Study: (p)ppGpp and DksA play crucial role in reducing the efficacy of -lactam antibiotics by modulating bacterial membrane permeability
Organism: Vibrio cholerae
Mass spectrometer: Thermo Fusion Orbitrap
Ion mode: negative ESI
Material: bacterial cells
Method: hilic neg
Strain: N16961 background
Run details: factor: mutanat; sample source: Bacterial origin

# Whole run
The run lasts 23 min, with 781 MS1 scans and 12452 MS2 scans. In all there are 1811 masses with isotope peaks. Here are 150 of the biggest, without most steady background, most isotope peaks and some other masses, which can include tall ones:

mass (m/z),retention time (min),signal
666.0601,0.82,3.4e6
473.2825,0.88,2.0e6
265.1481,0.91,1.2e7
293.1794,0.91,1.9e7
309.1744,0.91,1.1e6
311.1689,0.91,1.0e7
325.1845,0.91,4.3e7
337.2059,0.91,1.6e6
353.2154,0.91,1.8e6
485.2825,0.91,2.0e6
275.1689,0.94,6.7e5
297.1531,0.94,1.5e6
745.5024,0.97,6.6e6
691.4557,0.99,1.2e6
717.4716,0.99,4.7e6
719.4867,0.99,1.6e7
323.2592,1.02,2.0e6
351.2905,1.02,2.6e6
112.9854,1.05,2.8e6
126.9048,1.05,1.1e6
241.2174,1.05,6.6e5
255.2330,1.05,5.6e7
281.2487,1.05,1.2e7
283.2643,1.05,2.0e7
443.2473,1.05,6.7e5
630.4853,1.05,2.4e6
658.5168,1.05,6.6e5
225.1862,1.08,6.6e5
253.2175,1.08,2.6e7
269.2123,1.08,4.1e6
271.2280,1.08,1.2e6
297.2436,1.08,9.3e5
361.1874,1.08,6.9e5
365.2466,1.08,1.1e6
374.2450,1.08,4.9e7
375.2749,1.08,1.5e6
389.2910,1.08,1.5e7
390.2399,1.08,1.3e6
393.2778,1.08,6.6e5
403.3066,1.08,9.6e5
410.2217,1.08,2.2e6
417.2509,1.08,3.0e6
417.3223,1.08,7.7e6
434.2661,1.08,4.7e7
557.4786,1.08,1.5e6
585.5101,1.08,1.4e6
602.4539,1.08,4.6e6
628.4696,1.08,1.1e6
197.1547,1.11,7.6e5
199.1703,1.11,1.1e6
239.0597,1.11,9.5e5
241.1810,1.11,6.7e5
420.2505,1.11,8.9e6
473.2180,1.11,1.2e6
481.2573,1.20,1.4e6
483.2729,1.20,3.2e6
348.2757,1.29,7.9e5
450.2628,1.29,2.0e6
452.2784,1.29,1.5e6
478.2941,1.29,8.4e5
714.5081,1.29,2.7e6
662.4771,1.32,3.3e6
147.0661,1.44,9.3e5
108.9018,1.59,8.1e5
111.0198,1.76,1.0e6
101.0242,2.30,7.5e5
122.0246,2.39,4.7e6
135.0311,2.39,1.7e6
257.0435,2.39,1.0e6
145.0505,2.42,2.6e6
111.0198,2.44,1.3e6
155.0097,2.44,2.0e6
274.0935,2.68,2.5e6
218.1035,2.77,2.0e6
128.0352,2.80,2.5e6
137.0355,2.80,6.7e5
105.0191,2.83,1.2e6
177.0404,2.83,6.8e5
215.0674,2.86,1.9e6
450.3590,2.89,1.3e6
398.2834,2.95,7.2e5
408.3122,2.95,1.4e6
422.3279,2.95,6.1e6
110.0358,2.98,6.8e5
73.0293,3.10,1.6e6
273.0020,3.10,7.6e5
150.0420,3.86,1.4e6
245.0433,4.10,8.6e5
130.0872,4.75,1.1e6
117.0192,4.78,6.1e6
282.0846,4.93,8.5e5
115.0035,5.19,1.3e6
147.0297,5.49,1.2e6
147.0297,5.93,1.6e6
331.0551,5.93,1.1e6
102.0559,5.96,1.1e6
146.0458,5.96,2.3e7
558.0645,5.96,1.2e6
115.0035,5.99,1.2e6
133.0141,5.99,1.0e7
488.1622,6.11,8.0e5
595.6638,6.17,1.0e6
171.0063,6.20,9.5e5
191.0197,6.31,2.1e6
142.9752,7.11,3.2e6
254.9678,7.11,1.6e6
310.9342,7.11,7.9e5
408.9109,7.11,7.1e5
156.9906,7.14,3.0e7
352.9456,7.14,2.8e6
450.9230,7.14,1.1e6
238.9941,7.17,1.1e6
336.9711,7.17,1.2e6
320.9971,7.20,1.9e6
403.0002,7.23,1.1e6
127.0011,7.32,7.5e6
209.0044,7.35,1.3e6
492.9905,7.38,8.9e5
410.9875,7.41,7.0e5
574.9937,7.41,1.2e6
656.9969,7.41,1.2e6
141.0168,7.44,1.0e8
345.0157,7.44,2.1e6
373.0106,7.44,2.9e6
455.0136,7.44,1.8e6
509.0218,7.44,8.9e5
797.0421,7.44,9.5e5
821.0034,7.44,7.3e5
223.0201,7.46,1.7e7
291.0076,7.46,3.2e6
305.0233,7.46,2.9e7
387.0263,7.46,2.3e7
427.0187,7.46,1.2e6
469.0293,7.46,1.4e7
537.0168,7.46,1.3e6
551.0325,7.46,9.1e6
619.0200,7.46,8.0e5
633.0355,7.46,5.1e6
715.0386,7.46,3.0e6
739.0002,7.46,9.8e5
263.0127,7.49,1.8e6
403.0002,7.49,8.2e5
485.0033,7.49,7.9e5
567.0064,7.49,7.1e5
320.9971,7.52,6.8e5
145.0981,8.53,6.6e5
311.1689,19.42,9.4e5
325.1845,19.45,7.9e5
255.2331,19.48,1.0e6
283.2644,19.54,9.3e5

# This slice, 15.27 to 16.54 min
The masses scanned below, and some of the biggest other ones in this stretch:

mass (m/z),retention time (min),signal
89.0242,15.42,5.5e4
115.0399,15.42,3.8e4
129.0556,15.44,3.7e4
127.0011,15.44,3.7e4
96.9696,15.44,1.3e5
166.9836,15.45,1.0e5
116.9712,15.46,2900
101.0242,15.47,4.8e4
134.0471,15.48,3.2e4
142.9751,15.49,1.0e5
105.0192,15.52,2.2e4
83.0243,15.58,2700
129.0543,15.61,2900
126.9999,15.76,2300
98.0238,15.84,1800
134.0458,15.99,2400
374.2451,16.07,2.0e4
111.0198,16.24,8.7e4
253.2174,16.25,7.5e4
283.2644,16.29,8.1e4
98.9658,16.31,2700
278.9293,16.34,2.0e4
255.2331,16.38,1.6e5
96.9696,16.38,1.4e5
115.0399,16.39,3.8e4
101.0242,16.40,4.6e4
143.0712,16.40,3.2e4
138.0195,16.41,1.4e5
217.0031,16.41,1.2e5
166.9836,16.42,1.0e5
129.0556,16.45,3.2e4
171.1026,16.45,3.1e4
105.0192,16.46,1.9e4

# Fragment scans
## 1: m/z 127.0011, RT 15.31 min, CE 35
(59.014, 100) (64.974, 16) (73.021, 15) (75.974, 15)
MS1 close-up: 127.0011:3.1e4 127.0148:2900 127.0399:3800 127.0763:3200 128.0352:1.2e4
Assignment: C3H4NaO4-; most likely C3H6O4 as [M+Na-2H]-. No structure assigned. Another ion of the same compound would help confirm this.
Fragment ions:
- m/z 59.014 C2H3O2- (CHNaO2 lost)

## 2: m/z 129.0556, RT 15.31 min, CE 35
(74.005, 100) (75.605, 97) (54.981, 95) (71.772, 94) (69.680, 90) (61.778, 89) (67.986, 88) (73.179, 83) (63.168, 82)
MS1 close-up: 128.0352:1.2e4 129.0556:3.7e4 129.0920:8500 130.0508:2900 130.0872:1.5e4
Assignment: Composition C6H9O3-; not identified further. This scan alone may not settle the call. Much of the strong signal is not assigned to this ion.

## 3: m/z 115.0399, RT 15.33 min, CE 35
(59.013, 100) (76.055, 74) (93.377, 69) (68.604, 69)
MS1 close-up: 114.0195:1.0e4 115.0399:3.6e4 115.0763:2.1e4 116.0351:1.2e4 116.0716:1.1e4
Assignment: Composition C5H7O3-; not identified further. This scan alone may not settle the call. Much of the strong signal is not assigned to this ion. The spectrum may be mixed.

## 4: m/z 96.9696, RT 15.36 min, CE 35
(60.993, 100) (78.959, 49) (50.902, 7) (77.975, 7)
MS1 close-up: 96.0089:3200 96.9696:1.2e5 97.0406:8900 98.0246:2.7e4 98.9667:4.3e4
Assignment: CH2ClO3-; most likely CH3ClO3 as [M-H]-. No structure assigned. This scan alone may not settle the call.
Candidates, with the chance of each:
- chloromethanetriol, OC(O)(O)Cl as [M-H]-, p=28%
- Carbonic acid, O=C(O)O as [M+Cl]-, p=8%
- something else, p=64%
Fragment ions:
- m/z 78.959 CClO2- (H2O lost)
- m/z 60.993 CHO3- (HCl lost)

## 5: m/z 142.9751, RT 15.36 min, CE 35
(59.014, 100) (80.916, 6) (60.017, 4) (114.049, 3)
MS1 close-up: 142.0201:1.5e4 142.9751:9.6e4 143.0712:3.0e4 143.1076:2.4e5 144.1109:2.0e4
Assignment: Ion formula probably C2H4ClO5-. Another ion of the same compound would help confirm this. The spectrum may be mixed.

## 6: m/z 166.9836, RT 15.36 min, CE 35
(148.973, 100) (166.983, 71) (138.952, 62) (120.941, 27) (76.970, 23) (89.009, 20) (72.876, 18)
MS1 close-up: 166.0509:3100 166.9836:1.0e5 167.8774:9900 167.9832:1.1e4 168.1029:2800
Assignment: Likely inorganic or metal-containing ion.

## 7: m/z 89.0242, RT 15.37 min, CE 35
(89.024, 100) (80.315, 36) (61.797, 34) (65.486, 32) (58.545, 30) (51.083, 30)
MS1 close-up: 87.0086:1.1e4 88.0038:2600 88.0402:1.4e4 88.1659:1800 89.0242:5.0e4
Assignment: Composition C3H5O3-; not identified further. May be an in-source fragment. Much of the strong signal is not assigned to this ion.

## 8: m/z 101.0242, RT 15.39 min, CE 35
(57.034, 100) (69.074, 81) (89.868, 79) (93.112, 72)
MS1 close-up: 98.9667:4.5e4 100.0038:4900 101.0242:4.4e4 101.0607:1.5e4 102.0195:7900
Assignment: Composition C4H5O3-; not identified further. This scan alone may not settle the call. Much of the strong signal is not assigned to this ion.

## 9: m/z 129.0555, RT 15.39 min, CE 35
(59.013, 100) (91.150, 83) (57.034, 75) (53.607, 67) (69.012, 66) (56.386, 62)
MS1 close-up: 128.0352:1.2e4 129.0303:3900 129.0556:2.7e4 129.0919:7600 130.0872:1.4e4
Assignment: Ion formula probably C6H9O3-. Much of the strong signal is not assigned to this ion.

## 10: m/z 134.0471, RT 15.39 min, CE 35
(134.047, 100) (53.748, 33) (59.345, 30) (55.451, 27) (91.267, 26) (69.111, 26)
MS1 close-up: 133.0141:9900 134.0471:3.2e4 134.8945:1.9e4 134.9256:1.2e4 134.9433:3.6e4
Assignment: Ion formula probably C5H4N5-. This scan alone may not settle the call. Much of the strong signal is not assigned to this ion.

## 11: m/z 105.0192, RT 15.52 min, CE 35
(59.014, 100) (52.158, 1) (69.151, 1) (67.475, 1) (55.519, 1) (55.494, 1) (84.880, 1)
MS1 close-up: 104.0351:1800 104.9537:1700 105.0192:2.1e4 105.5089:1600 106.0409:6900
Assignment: Composition C3H5O4-; not identified further. This scan alone may not settle the call.
Fragment ions:
- m/z 59.014 C2H3O2- (CH2O2 lost)

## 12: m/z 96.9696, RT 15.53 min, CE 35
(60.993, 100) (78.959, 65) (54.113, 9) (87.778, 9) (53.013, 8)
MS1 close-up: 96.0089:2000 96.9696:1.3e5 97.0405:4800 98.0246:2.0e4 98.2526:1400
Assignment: CH2ClO3-; most likely CH3ClO3 as [M-H]-. No structure assigned. This scan alone may not settle the call.
Candidates, with the chance of each:
- chloromethanetriol, OC(O)(O)Cl as [M-H]-, p=23%
- Carbonic acid, O=C(O)O as [M+Cl]-, p=6%
- something else, p=71%
Fragment ions:
- m/z 78.959 CClO2- (H2O lost)
- m/z 60.993 CHO3- (HCl lost)

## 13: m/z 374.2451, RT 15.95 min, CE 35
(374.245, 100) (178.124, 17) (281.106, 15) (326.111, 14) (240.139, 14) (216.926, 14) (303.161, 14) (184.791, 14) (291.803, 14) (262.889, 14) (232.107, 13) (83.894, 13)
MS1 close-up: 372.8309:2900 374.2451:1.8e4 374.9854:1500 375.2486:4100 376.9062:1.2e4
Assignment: Ion formula probably C21H32N3O3-. Another ion of the same compound would help confirm this.

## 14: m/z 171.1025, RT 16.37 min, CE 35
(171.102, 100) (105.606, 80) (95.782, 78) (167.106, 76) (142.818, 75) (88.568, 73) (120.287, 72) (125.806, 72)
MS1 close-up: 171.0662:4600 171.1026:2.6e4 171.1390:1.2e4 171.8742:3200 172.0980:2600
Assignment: Ion formula probably C9H15O3-. This scan alone may not settle the call. Much of the strong signal is not assigned to this ion.

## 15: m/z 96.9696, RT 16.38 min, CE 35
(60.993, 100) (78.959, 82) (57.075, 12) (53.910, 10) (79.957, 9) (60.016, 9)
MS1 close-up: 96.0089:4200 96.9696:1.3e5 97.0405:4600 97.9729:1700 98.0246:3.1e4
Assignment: Composition CH2ClO3-; not identified further. This scan alone may not settle the call.
Candidates, with the chance of each:
- chloromethanetriol, OC(O)(O)Cl as [M-H]-, p=21%
- Carbonic acid, O=C(O)O as [M+Cl]-, p=9%
- something else, p=70%
Fragment ions:
- m/z 78.959 CClO2- (H2O lost)
- m/z 60.993 CHO3- (HCl lost)

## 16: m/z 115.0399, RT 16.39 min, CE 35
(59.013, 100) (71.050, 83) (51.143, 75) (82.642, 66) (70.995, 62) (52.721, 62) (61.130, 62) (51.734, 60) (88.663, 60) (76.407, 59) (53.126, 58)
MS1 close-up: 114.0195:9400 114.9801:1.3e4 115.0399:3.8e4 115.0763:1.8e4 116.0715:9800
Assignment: Ion formula probably C5H7O3-. Much of the strong signal is not assigned to this ion.

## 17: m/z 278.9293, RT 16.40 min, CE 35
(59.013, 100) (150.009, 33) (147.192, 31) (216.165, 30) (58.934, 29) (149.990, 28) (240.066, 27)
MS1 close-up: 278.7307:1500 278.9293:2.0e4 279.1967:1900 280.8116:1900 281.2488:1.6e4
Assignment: Probably not a sample metabolite as such: salt cluster ion, C4H6O8ClNaK-. This scan alone may not settle the call.

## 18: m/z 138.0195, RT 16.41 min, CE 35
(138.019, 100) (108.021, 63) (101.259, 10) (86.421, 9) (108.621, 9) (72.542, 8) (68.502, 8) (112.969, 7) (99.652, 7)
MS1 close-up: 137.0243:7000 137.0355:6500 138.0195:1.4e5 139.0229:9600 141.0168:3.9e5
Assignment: C6H4NO3-; most likely C6H5NO3 as [M-H]-. No structure assigned.

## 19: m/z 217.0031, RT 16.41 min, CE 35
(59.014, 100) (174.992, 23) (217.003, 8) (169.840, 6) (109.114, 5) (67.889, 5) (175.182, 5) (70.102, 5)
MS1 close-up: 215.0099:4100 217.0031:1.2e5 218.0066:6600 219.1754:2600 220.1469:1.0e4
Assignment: Losses from the precursor: C2H2O to 174.992.

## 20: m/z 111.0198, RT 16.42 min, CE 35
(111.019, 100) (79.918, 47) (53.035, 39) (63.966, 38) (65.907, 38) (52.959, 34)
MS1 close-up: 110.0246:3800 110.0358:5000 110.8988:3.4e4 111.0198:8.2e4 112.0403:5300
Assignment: Likely inorganic or metal-containing ion.

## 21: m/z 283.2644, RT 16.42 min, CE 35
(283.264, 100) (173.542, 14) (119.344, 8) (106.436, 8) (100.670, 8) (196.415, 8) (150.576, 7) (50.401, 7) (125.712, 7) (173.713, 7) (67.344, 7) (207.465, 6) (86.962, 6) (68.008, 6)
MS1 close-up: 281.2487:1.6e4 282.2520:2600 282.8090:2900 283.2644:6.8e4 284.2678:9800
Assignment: Ion formula probably C18H35O2-. This scan alone may not settle the call.

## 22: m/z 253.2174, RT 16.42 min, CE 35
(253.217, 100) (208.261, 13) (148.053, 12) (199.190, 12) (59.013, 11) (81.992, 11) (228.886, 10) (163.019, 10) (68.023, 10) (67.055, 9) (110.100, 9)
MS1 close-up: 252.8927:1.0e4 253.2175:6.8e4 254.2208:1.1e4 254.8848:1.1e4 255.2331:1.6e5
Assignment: Ion formula probably C16H29O2-.

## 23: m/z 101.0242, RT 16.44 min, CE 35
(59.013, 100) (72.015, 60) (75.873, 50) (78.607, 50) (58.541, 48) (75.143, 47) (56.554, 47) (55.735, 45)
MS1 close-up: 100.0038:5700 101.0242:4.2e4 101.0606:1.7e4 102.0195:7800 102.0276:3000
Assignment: Composition C4H5O3-; not identified further. This scan alone may not settle the call. Much of the strong signal is not assigned to this ion.

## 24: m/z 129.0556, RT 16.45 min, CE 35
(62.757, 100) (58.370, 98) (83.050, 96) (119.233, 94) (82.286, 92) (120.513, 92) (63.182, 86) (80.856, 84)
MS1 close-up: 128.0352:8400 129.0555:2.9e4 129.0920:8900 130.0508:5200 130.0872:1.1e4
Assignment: Composition C6H9O3-; not identified further. This scan alone may not settle the call. Much of the strong signal is not assigned to this ion.

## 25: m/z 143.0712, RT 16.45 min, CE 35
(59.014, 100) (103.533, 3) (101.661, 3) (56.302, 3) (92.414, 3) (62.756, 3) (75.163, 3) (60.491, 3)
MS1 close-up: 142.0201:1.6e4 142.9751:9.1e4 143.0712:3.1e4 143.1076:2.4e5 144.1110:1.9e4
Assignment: C7H11O3-; most likely C7H12O3 as [M-H]-. No structure assigned. This scan alone may not settle the call. The spectrum may be mixed.
Fragment ions:
- m/z 59.014 C2H3O2- (C5H8O lost)

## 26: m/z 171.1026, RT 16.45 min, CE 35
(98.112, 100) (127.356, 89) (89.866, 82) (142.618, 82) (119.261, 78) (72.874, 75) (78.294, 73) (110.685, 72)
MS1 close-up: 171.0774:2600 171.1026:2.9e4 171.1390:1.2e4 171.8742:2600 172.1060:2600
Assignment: Ion formula probably C9H15O3-. This scan alone may not settle the call. Much of the strong signal is not assigned to this ion.

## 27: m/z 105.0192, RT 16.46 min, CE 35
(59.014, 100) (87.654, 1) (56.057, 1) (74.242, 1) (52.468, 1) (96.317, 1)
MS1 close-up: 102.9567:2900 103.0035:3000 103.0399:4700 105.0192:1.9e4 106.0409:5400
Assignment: Composition C3H5O4-; not identified further. This scan alone may not settle the call.
Fragment ions:
- m/z 59.014 C2H3O2- (CH2O2 lost)

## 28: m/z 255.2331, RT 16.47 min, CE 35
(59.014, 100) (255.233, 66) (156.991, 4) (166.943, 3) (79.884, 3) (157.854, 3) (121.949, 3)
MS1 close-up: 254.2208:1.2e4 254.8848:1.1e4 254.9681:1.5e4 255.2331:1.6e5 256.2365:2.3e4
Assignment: C16H31O2-; most likely C16H32O2 as [M-H]-. No structure assigned.
Candidates for C16H32O2 [M-H]-, with the chance of each:
- Tetradecyl acetate, CCCCCCCCCCCCCCOC(C)=O, p=13%
- tetradecan-2-yl acetate, CCCCCCCCCCCCC(C)OC(C)=O, p=3%
- something else, p=84%
Fragment ions:
- m/z 255.233 precursor
- m/z 59.014 C2H3O2-

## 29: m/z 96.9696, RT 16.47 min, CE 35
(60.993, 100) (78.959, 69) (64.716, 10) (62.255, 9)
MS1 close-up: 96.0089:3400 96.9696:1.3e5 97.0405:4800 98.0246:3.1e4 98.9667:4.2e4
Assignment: CH2ClO3-; most likely CH3ClO3 as [M-H]-. No structure assigned. This scan alone may not settle the call.
Candidates, with the chance of each:
- chloromethanetriol, OC(O)(O)Cl as [M-H]-, p=28%
- Carbonic acid, O=C(O)O as [M+Cl]-, p=13%
- something else, p=59%
Fragment ions:
- m/z 78.959 CClO2- (H2O lost)
- m/z 60.993 CHO3- (HCl lost)

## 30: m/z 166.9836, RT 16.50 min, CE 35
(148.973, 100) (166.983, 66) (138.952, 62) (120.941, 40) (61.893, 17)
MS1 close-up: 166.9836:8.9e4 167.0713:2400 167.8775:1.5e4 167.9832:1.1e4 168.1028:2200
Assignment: Likely inorganic or metal-containing ion. This scan alone may not settle the call.

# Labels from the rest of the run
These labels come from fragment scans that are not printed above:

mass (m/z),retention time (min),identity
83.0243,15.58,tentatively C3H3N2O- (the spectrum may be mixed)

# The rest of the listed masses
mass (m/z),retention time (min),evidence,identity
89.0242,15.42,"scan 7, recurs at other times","probably C3H5O3- (the spectrum may be mixed) (perhaps background, or a peak's tail)"
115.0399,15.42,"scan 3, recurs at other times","probably C5H7O3- (the spectrum may be mixed) (perhaps background, or a peak's tail)"
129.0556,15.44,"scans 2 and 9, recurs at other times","probably C6H9O3- (the spectrum may be mixed) (perhaps background, or a peak's tail)"
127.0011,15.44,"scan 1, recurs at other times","probably C3H6O4 [M+Na-2H]- (perhaps background, or a peak's tail)"
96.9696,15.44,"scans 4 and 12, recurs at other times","probably CH3ClO3 [M-H]- (perhaps background, or a peak's tail)"
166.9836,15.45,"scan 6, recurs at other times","probably an inorganic or metal-containing ion (perhaps background, or a peak's tail)"
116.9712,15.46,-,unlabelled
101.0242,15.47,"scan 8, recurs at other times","probably C4H5O3- (the spectrum may be mixed) (perhaps background, or a peak's tail)"
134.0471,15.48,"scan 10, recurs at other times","tentatively C5H4N5- (the spectrum may be mixed) (perhaps background, or a peak's tail)"
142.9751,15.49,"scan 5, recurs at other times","tentatively C2H4ClO5- (the spectrum may be mixed) (perhaps background, or a peak's tail)"
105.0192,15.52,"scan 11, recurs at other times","probably C3H5O4- (perhaps background, or a peak's tail)"
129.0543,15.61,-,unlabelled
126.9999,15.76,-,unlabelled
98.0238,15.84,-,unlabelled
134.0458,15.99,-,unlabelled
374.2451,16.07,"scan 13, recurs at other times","tentatively C21H32N3O3- (perhaps background, or a peak's tail)"
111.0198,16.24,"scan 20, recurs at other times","probably an inorganic or metal-containing ion (perhaps background, or a peak's tail)"
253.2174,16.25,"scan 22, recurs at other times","tentatively C16H29O2- (perhaps background, or a peak's tail)"
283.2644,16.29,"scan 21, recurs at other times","tentatively C18H35O2- (perhaps background, or a peak's tail)"
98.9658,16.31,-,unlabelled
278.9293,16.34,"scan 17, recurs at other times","probably a salt cluster ion (perhaps background, or a peak's tail)"
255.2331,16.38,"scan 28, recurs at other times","probably C16H32O2 [M-H]- (perhaps background, or a peak's tail)"
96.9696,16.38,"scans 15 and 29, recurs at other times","probably CH3ClO3 [M-H]- (perhaps background, or a peak's tail)"
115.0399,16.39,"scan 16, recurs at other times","tentatively C5H7O3- (the spectrum may be mixed) (perhaps background, or a peak's tail)"
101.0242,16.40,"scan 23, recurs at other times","probably C4H5O3- (the spectrum may be mixed) (perhaps background, or a peak's tail)"
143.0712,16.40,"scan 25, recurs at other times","probably C7H12O3 [M-H]- (the spectrum may be mixed) (perhaps background, or a peak's tail)"
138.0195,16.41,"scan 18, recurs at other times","probably C6H5NO3 [M-H]- (perhaps background, or a peak's tail)"
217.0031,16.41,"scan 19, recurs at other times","unlabelled (perhaps background, or a peak's tail)"
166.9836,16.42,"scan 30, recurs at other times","probably an inorganic or metal-containing ion (perhaps background, or a peak's tail)"
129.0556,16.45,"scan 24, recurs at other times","probably C6H9O3- (the spectrum may be mixed) (perhaps background, or a peak's tail)"
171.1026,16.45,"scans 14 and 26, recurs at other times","tentatively C9H15O3- (the spectrum may be mixed) (perhaps background, or a peak's tail)"
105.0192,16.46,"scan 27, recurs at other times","probably C3H5O4- (perhaps background, or a peak's tail)"